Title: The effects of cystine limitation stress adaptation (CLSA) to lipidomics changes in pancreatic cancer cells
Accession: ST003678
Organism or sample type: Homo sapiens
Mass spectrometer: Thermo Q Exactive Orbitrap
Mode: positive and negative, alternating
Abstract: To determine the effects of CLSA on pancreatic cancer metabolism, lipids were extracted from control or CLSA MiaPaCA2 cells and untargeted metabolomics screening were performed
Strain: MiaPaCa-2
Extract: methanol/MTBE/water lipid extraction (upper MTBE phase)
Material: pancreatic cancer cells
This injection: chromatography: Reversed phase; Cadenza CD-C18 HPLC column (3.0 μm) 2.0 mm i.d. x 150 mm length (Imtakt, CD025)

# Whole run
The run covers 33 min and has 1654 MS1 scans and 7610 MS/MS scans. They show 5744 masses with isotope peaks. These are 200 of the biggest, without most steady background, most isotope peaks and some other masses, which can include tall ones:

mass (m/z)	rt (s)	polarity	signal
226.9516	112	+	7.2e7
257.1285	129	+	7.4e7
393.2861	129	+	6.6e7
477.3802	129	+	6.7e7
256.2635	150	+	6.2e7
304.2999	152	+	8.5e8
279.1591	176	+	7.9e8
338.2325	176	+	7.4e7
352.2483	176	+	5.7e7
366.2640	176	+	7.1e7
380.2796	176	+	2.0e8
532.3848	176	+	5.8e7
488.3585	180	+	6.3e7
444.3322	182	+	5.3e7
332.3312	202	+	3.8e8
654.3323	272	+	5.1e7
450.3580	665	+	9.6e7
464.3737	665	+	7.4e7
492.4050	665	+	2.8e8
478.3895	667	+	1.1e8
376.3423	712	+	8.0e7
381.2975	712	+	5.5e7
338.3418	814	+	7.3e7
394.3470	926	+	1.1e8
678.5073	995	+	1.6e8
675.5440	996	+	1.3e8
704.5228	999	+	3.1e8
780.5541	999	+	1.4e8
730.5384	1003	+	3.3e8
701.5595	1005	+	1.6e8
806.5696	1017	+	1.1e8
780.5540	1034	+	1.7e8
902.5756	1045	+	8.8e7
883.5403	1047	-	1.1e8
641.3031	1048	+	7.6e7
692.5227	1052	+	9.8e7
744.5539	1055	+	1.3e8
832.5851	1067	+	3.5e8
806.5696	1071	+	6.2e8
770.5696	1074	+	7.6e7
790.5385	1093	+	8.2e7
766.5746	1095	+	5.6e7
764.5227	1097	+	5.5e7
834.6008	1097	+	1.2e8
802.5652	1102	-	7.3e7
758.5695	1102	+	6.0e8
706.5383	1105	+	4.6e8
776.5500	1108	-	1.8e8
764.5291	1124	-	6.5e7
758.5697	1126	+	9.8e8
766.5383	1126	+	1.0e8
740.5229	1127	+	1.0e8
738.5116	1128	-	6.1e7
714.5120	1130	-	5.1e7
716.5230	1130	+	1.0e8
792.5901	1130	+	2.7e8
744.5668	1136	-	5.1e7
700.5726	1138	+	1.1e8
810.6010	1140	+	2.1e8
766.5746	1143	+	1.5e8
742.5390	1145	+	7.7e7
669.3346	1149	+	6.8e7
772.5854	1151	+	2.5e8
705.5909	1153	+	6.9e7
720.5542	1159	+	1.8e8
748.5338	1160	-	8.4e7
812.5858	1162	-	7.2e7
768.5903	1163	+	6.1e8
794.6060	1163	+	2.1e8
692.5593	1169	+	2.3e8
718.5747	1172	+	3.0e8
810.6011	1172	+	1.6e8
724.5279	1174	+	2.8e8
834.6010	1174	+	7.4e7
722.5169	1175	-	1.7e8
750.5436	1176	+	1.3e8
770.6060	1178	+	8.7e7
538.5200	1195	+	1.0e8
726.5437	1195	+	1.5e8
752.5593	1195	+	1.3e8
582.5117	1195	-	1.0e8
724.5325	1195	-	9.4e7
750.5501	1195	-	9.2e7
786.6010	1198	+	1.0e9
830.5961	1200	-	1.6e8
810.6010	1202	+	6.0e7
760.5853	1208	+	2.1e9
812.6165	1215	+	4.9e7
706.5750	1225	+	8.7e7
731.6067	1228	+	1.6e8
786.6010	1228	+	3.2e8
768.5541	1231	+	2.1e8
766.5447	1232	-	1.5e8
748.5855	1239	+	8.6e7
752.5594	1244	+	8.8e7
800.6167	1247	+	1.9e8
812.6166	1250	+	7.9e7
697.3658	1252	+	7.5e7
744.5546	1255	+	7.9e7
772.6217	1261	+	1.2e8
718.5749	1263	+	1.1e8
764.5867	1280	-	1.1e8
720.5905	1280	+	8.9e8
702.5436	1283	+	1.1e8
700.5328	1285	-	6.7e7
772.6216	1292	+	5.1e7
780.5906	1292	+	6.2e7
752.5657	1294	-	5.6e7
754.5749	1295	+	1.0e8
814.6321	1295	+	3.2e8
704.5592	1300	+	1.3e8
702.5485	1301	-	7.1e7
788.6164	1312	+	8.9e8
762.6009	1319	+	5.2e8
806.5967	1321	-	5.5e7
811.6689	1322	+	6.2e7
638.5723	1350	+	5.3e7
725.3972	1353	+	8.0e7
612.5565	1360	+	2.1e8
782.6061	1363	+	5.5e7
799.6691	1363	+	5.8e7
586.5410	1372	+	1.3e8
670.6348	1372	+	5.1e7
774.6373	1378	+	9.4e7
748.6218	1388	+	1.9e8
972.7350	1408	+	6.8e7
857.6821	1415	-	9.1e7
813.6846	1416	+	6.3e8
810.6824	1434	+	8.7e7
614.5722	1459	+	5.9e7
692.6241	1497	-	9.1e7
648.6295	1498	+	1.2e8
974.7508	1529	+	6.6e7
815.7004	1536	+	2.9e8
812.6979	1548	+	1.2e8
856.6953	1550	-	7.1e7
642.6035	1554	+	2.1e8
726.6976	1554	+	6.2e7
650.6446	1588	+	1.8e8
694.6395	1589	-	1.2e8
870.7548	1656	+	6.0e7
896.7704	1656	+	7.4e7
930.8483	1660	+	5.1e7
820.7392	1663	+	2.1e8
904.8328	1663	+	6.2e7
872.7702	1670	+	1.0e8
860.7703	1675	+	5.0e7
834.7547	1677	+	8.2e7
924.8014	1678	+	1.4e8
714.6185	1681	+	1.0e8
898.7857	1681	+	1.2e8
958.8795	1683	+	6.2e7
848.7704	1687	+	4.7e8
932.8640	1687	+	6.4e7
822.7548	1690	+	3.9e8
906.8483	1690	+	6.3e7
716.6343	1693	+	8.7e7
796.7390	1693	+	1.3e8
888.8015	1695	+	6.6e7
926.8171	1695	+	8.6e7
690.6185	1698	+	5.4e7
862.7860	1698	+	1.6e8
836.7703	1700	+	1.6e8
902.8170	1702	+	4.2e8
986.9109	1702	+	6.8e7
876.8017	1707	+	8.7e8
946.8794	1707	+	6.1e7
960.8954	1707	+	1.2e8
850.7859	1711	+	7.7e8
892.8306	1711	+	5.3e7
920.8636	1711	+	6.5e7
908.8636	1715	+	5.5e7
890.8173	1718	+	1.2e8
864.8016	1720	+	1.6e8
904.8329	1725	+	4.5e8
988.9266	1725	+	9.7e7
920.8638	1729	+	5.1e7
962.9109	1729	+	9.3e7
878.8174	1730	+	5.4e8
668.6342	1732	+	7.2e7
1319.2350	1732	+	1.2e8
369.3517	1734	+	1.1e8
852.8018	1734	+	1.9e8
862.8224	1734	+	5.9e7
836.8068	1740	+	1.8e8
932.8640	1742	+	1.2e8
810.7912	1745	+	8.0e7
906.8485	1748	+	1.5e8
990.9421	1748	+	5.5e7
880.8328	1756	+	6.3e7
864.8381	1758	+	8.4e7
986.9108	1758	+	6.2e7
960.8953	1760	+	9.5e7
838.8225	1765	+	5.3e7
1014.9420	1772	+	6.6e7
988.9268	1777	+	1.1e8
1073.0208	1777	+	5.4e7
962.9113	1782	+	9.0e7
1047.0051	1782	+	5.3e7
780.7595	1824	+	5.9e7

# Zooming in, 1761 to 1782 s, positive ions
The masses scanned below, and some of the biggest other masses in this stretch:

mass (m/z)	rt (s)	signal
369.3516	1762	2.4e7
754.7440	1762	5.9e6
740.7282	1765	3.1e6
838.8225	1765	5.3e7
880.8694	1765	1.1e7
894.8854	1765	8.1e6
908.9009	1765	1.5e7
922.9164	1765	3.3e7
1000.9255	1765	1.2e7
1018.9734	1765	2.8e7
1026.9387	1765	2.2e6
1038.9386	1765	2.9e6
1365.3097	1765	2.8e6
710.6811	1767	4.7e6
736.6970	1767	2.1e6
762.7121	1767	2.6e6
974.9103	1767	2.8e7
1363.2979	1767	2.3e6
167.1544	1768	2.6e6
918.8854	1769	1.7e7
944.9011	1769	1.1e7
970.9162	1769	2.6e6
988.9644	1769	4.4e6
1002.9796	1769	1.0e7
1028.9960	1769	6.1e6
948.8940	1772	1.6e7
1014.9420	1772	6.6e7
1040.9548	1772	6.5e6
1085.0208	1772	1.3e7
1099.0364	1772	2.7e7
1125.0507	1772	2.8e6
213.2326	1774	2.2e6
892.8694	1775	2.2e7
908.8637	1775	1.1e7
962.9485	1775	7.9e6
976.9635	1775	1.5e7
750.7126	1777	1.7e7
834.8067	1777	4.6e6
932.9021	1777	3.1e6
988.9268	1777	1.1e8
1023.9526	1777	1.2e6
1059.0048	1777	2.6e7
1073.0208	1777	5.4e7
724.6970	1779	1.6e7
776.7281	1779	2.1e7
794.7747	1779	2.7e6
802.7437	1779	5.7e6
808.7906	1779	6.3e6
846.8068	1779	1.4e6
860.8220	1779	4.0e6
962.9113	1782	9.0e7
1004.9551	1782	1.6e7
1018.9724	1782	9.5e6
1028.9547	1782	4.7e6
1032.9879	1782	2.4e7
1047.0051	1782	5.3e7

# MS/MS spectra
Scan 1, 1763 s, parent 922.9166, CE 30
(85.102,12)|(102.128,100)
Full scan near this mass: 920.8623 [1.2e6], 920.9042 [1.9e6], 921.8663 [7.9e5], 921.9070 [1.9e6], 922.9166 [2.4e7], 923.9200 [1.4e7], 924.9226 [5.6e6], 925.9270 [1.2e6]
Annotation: Ion formula probably C59H120NO5+. This scan alone may not settle the call.
Peak assignments: 85.102 C6H13+

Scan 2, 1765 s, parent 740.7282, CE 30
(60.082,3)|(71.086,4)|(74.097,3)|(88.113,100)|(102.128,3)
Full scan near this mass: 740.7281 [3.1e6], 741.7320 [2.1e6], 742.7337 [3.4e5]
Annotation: Ion formula probably C50H94NO2+.

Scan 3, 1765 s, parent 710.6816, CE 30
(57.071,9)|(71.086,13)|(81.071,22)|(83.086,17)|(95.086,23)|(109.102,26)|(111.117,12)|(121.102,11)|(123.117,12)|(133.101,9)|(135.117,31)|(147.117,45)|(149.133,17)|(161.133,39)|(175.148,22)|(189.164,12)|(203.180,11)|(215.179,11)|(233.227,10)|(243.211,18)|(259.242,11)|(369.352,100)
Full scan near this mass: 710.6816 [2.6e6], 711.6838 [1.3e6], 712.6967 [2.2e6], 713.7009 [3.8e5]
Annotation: [M+NH4]+ of CE 21:1, C48H84O2 (rule-based lipid annotation).
Peak assignments: 369.352 C27H45+; 259.242 C19H31+; 243.211 C18H27+; 233.227 C17H29+; 215.179 C16H23+; 203.180 C15H23+; 189.164 C14H21+; 175.148 C13H19+; 161.133 C12H17+; 149.133 C11H17+; 147.117 C11H15+; 135.117 C10H15+; 133.101 C10H13+; 123.117 C9H15+; 121.102 C9H13+; 111.117 C8H15+; 109.102 C8H13+; 95.086 C7H11+; 83.086 C6H11+; 81.071 C6H9+; 71.086 C5H11+; 57.071 C4H9+

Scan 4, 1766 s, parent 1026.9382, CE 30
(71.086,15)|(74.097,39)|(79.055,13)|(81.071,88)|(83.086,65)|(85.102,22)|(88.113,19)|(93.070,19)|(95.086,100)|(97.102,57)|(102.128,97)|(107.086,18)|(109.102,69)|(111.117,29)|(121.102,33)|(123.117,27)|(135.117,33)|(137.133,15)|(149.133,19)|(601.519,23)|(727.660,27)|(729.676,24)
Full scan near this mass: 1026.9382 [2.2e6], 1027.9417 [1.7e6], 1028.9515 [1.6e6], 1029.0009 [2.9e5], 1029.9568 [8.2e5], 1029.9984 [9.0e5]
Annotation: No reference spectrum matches. No formula scored well. By mass alone: 149.133 C11H17+, 137.133 C10H17+, 135.117 C10H15+, 123.117 C9H15+, 121.102 C9H13+, 111.117 C8H15+, 109.102 C8H13+, 107.086 C8H11+, 102.128 C6H16N+, 97.102 C7H13+, 95.086 C7H11+, 93.070 C7H9+, 88.113 C5H14N+, 85.102 C6H13+, 83.086 C6H11+, 81.071 C6H9+, 79.055 C6H7+, 74.097 C4H12N+, 71.086 C5H11+.

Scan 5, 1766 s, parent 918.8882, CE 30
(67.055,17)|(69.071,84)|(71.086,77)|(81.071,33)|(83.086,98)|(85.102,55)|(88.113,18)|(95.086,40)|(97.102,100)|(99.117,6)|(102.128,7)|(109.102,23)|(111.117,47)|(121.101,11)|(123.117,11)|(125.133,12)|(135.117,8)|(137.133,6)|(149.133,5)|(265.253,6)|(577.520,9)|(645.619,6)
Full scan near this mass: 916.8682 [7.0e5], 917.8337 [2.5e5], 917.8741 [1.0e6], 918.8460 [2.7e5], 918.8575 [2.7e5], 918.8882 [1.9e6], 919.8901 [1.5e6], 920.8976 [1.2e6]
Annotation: Ion formula probably C59H116NO5+.
Peak assignments: 645.619 C43H81O3+; 577.520 C37H69O4+; 265.253 C18H33O+; 149.133 C11H17+; 137.133 C10H17+; 135.117 C10H15+; 125.133 C9H17+; 123.117 C9H15+; 121.101 C9H13+; 111.117 C8H15+; 109.102 C8H13+; 99.117 C7H15+; 97.102 C7H13+; 95.086 C7H11+; 85.102 C6H13+; 83.086 C6H11+; 81.071 C6H9+; 71.086 C5H11+; 69.071 C5H9+; 67.055 C5H7+

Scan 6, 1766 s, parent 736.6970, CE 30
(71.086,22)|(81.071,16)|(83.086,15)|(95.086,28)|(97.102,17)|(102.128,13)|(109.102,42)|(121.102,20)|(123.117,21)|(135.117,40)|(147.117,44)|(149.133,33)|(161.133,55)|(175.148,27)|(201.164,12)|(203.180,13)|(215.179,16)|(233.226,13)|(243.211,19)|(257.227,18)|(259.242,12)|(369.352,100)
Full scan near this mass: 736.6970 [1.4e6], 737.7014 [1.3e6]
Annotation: Ion formula C50H90NO2+; adduct and structure open. Class: Steroids and steroid derivatives.
Peak assignments: 369.352 C27H45+; 259.242 C19H31+; 257.227 C19H29+; 243.211 C18H27+; 233.226 C17H29+; 215.179 C16H23+; 203.180 C15H23+; 201.164 C15H21+; 175.148 C13H19+; 161.133 C12H17+; 149.133 C11H17+; 147.117 C11H15+; 135.117 C10H15+; 123.117 C9H15+; 121.102 C9H13+; 109.102 C8H13+; 97.102 C7H13+; 95.086 C7H11+; 83.086 C6H11+; 81.071 C6H9+; 71.086 C5H11+

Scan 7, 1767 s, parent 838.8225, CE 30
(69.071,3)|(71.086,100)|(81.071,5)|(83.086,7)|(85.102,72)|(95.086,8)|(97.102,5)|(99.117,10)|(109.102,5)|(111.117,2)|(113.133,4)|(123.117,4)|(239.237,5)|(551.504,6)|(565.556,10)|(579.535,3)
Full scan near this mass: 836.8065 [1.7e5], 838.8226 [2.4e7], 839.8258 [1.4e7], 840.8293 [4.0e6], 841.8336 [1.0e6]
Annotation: Ion formula probably C53H108NO5+.
Peak assignments: 565.556 C37H73O3+; 239.237 C16H31O+; 113.133 C8H17+; 109.102 C8H13+; 99.117 C7H15+; 97.102 C7H13+; 95.086 C7H11+; 85.102 C6H13+; 83.086 C6H11+; 81.071 C6H9+; 71.086 C5H11+

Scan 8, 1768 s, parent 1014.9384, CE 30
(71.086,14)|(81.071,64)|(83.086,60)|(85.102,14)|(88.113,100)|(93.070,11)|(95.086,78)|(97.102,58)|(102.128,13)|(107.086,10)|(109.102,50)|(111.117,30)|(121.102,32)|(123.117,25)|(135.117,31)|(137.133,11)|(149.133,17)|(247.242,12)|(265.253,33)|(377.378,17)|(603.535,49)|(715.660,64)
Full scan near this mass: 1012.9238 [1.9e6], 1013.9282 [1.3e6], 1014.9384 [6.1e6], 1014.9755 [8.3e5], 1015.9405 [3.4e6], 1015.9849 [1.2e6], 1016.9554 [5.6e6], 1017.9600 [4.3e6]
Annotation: Ion formula C65H124NO6+; adduct and structure open.
Peak assignments: 715.660 C47H87O4+; 603.535 C39H71O4+; 377.378 C26H49O+; 265.253 C18H33O+; 247.242 C18H31+; 149.133 C11H17+; 137.133 C10H17+; 135.117 C10H15+; 123.117 C9H15+; 121.102 C9H13+; 111.117 C8H15+; 109.102 C8H13+; 107.086 C8H11+; 97.102 C7H13+; 95.086 C7H11+; 93.070 C7H9+; 85.102 C6H13+; 83.086 C6H11+; 81.071 C6H9+; 71.086 C5H11+

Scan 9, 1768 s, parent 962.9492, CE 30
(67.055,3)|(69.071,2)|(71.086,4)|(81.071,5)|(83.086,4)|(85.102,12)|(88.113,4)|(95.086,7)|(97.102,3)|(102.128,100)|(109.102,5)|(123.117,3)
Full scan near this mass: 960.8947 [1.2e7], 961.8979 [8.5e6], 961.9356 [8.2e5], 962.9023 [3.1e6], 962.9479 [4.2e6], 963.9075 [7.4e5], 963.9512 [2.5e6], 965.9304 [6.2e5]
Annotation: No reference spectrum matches. No formula scored well. By mass alone: 102.128 C6H16N+, 95.086 C7H11+, 85.102 C6H13+, 81.071 C6H9+.

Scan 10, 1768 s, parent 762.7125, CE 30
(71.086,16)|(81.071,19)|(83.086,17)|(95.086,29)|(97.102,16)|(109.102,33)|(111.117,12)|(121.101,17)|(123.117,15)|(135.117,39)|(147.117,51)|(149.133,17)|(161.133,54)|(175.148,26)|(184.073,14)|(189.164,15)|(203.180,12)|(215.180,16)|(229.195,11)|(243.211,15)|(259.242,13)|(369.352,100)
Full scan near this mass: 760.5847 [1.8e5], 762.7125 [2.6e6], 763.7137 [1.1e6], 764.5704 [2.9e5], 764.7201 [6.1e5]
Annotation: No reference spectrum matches. No formula scored well. By mass alone: 161.133 C12H17+, 149.133 C11H17+, 147.117 C11H15+, 135.117 C10H15+, 123.117 C9H15+, 121.101 C9H13+, 111.117 C8H15+, 109.102 C8H13+, 97.102 C7H13+, 95.086 C7H11+, 83.086 C6H11+, 81.071 C6H9+, 71.086 C5H11+.

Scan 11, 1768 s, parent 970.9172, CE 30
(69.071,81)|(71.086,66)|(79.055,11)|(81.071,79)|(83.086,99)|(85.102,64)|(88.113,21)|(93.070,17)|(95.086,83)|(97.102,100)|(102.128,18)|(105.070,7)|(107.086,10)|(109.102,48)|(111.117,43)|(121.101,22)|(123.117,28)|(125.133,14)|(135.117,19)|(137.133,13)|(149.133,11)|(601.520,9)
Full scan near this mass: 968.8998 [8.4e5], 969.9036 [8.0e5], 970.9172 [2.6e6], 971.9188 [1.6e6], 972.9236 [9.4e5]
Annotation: Ion formula probably C63H120NO5+.
Peak assignments: 601.520 C39H69O4+; 149.133 C11H17+; 137.133 C10H17+; 135.117 C10H15+; 125.133 C9H17+; 123.117 C9H15+; 121.101 C9H13+; 111.117 C8H15+; 109.102 C8H13+; 107.086 C8H11+; 105.070 C8H9+; 97.102 C7H13+; 95.086 C7H11+; 93.070 C7H9+; 85.102 C6H13+; 83.086 C6H11+; 81.071 C6H9+; 79.055 C6H7+; 71.086 C5H11+; 69.071 C5H9+

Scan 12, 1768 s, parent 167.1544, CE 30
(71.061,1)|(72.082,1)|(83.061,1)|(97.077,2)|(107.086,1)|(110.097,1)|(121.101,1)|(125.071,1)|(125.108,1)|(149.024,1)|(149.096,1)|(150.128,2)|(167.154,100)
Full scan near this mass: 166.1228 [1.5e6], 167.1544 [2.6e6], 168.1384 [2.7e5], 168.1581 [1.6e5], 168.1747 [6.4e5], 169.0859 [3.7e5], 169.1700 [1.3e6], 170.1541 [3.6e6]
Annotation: Ion formula C10H19N2+; adduct and structure open.
Peak assignments: 167.154 precursor; 150.128 C10H16N+ (loss of NH3); 125.108 C7H13N2+ (loss of C3H6); 121.101 C9H13+ (loss of CH6N2); 110.097 C7H12N+ (loss of C3H7N); 107.086 C8H11+ (loss of C2H8N2); 97.077 C5H9N2+ (loss of C5H10); 83.061 C4H7N2+ (loss of C6H12); 72.082 C4H10N+ (loss of C6H9N); 71.061 C3H7N2+ (loss of C7H12)

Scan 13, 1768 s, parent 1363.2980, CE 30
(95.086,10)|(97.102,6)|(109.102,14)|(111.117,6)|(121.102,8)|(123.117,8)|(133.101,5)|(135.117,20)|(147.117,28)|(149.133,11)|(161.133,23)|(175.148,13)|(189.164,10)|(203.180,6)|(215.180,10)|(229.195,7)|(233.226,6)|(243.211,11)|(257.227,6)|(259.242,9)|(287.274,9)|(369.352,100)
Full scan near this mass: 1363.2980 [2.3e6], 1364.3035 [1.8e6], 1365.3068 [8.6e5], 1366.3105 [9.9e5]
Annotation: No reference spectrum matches. No formula scored well. By mass alone: 161.133 C12H17+, 149.133 C11H17+, 147.117 C11H15+, 135.117 C10H15+, 133.101 C10H13+, 123.117 C9H15+, 121.102 C9H13+, 111.117 C8H15+, 109.102 C8H13+, 97.102 C7H13+, 95.086 C7H11+.

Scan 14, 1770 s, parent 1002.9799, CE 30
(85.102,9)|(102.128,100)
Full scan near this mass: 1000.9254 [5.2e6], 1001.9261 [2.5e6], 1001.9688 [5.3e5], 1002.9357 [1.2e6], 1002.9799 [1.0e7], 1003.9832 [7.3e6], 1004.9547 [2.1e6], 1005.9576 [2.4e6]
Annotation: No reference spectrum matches. No formula scored well. By mass alone: 102.128 C6H16N+, 85.102 C6H13+.

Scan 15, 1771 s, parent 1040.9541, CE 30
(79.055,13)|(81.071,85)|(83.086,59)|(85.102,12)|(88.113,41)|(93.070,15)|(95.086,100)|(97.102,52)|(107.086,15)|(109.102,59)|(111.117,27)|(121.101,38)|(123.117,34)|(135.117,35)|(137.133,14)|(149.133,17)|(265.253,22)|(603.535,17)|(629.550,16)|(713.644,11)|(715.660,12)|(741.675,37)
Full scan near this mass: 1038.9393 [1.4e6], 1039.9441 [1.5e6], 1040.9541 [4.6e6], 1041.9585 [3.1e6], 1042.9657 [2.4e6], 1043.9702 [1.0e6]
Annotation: Ion formula probably C65H127NNaO6+. Another ion of the same compound would help confirm this.
Peak assignments: 741.675 C47H90NaO4+; 713.644 C45H86NaO4+; 629.550 C39H74NaO4+; 265.253 C18H33O+; 149.133 C11H17+; 137.133 C10H17+; 135.117 C10H15+; 123.117 C9H15+; 121.101 C9H13+; 111.117 C8H15+; 109.102 C8H13+; 107.086 C8H11+; 97.102 C7H13+; 95.086 C7H11+; 93.070 C7H9+; 88.113 C5H14N+; 85.102 C6H13+; 83.086 C6H11+; 81.071 C6H9+; 79.055 C6H7+

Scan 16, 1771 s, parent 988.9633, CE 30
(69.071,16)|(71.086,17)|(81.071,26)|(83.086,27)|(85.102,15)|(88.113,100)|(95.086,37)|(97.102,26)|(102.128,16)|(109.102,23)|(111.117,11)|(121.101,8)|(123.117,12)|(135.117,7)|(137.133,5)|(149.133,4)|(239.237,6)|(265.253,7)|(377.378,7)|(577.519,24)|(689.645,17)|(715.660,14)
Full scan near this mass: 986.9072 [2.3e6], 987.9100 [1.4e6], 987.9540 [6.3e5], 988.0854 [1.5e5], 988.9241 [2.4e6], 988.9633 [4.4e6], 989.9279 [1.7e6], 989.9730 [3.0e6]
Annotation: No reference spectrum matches. No formula scored well. By mass alone: 137.133 C10H17+, 135.117 C10H15+, 123.117 C9H15+, 121.101 C9H13+, 111.117 C8H15+, 109.102 C8H13+, 102.128 C6H16N+, 97.102 C7H13+, 95.086 C7H11+, 88.113 C5H14N+, 85.102 C6H13+, 83.086 C6H11+, 81.071 C6H9+, 71.086 C5H11+, 69.071 C5H9+.

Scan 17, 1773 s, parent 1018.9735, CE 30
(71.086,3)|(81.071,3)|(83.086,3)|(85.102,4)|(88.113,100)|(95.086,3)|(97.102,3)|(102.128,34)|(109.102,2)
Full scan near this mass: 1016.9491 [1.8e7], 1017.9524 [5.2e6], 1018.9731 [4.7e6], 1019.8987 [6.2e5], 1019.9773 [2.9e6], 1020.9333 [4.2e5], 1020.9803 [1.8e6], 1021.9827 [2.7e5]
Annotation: Ion formula probably C65H128NO6+.
Peak assignments: 85.102 C6H13+

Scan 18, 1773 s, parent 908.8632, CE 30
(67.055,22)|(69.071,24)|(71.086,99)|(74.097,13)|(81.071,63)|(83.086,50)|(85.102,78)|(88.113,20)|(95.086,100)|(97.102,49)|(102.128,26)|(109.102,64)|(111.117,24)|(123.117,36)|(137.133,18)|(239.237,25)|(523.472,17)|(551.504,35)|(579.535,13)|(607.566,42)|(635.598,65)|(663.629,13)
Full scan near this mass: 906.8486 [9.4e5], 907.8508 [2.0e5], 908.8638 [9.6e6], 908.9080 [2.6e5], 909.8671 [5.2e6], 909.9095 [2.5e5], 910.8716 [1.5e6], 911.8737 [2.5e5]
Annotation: Ion formula C57H114NO6+; adduct and structure open.
Peak assignments: 663.629 C43H83O4+; 635.598 C41H79O4+; 607.566 C39H75O4+; 579.535 C37H71O4+; 551.504 C35H67O4+; 523.472 C33H63O4+; 239.237 C16H31O+; 137.133 C10H17+; 123.117 C9H15+; 111.117 C8H15+; 109.102 C8H13+; 97.102 C7H13+; 95.086 C7H11+; 85.102 C6H13+; 83.086 C6H11+; 81.071 C6H9+; 71.086 C5H11+; 69.071 C5H9+; 67.055 C5H7+

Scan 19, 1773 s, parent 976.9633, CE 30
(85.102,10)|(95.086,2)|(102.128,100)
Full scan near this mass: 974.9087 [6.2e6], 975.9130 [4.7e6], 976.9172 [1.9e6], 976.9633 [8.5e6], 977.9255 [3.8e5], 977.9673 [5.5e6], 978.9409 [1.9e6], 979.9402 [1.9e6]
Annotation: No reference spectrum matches. No formula scored well. By mass alone: 102.128 C6H16N+, 85.102 C6H13+.

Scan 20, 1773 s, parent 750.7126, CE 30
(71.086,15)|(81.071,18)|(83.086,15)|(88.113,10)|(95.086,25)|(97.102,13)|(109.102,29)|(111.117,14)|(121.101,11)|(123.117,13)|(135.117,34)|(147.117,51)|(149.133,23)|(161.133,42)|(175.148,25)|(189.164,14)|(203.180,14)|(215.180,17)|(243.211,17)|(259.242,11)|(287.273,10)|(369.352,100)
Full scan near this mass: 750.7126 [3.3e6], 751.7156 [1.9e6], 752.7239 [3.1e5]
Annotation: Fragments are those of a cholesteryl ester. Mass fits CE 24:2, C51H88O2, as [M+NH4]+.
Peak assignments: 369.352 C27H45+; 287.273 C21H35+; 259.242 C19H31+; 243.211 C18H27+; 215.180 C16H23+; 203.180 C15H23+; 189.164 C14H21+; 175.148 C13H19+; 161.133 C12H17+; 149.133 C11H17+; 147.117 C11H15+; 135.117 C10H15+; 123.117 C9H15+; 121.101 C9H13+; 111.117 C8H15+; 109.102 C8H13+; 97.102 C7H13+; 95.086 C7H11+; 88.113 C5H14N+; 83.086 C6H11+; 81.071 C6H9+; 71.086 C5H11+

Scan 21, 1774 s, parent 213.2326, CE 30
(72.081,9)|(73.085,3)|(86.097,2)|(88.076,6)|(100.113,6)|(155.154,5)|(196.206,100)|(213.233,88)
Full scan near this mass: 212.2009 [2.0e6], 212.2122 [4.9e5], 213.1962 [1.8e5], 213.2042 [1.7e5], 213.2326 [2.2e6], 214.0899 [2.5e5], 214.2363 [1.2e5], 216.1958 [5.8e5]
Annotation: C13H29N2+; most likely C13H28N2 as [M+H]+. No structure assigned. Class: Organonitrogen compounds.
Peak assignments: 213.233 precursor; 196.206 C13H26N+ (loss of NH3); 155.154 C9H19N2+ (loss of C4H10); 100.113 C6H14N+ (loss of C7H15N); 72.081 C4H10N+ (loss of C9H19N)

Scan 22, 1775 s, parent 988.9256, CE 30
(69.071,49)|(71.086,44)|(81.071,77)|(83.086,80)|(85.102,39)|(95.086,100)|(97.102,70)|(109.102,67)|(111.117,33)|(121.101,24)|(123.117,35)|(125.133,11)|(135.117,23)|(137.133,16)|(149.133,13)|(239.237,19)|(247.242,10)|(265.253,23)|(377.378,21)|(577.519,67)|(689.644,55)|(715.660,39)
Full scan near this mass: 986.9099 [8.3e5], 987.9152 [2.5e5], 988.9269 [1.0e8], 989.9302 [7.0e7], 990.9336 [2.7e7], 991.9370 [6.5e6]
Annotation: Level 3: TG 60:2 | C63H118O6 | [M+NH4]+. Sum composition; the individual chains are not resolved.
Peak assignments: 715.660 C47H87O4+; 689.644 C45H85O4+; 577.519 C37H69O4+; 377.378 C26H49O+; 265.253 C18H33O+; 247.242 C18H31+; 239.237 C16H31O+; 149.133 C11H17+; 137.133 C10H17+; 135.117 C10H15+; 125.133 C9H17+; 123.117 C9H15+; 121.101 C9H13+; 111.117 C8H15+; 109.102 C8H13+; 97.102 C7H13+; 95.086 C7H11+; 85.102 C6H13+; 83.086 C6H11+; 81.071 C6H9+; 71.086 C5H11+; 69.071 C5H9+

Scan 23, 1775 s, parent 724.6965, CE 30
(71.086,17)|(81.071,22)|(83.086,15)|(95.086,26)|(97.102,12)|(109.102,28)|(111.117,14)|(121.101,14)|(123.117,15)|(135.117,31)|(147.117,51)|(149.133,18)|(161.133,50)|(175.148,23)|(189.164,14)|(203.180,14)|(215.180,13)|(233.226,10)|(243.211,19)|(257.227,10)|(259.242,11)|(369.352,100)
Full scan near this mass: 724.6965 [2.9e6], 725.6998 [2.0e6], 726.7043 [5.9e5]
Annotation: CE 22:1, C49H86O2, [M+NH4]+; cholesteryl ester by its class-specific fragments.
Peak assignments: 369.352 C27H45+; 259.242 C19H31+; 257.227 C19H29+; 243.211 C18H27+; 233.226 C17H29+; 215.180 C16H23+; 203.180 C15H23+; 189.164 C14H21+; 175.148 C13H19+; 161.133 C12H17+; 149.133 C11H17+; 147.117 C11H15+; 135.117 C10H15+; 123.117 C9H15+; 121.101 C9H13+; 111.117 C8H15+; 109.102 C8H13+; 97.102 C7H13+; 95.086 C7H11+; 83.086 C6H11+; 81.071 C6H9+; 71.086 C5H11+

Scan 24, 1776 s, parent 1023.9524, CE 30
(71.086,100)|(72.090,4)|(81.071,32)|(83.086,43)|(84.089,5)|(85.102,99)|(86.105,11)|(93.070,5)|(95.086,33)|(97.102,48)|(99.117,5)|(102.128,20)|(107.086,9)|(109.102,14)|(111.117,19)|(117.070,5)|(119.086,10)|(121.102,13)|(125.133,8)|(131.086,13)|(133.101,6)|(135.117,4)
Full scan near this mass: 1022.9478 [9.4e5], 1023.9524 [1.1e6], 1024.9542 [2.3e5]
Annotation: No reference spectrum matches. No formula scored well. By mass alone: 133.101 C10H13+, 131.086 C10H11+, 125.133 C9H17+, 121.102 C9H13+, 119.086 C9H11+, 111.117 C8H15+, 109.102 C8H13+, 107.086 C8H11+, 102.128 C6H16N+, 97.102 C7H13+, 95.086 C7H11+, 93.070 C7H9+, 85.102 C6H13+, 83.086 C6H11+, 81.071 C6H9+, 71.086 C5H11+.

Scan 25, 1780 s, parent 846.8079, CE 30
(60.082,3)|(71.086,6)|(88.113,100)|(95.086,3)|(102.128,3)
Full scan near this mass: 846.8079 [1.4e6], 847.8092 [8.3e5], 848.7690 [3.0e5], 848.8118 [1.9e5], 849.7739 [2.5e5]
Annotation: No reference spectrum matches. No formula scored well. By mass alone: 88.113 C5H14N+, 71.086 C5H11+.

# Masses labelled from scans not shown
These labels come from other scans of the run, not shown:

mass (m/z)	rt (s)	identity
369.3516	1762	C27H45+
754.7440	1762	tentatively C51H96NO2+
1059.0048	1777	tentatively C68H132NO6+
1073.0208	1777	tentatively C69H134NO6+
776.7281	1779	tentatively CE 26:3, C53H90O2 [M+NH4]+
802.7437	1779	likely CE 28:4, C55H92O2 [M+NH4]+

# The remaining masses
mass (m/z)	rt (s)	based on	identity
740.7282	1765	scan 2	tentatively C50H94NO2+
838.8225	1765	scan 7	tentatively C53H108NO5+
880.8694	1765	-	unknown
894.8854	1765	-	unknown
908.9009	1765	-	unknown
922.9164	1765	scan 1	tentatively C59H120NO5+
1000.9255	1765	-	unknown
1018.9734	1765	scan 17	tentatively C65H128NO6+
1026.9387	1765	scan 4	unknown
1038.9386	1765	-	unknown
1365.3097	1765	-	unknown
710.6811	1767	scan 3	CE 21:1, C48H84O2 [M+NH4]+
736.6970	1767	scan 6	C50H90NO2+
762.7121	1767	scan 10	unknown
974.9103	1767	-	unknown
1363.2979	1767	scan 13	unknown
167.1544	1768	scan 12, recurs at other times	C10H19N2+ (perhaps background, or a peak's tail)
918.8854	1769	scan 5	tentatively C59H116NO5+
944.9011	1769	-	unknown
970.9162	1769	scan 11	tentatively C63H120NO5+
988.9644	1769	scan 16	unknown
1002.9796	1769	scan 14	unknown
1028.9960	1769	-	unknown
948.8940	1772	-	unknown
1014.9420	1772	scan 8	C65H124NO6+
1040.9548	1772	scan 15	tentatively C65H127NNaO6+
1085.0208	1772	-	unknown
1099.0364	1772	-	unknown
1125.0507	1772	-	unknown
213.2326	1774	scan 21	probably C13H28N2 [M+H]+
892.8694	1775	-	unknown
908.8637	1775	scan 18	C57H114NO6+
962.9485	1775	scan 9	unknown
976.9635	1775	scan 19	unknown
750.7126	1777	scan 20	CE 24:2, C51H88O2 [M+NH4]+
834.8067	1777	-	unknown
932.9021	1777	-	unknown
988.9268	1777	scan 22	TG 60:2, C63H118O6 [M+NH4]+
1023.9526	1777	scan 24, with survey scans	probably an isotope peak of 1022.9470
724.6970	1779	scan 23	CE 22:1, C49H86O2 [M+NH4]+
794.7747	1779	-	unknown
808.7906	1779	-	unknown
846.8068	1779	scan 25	unknown
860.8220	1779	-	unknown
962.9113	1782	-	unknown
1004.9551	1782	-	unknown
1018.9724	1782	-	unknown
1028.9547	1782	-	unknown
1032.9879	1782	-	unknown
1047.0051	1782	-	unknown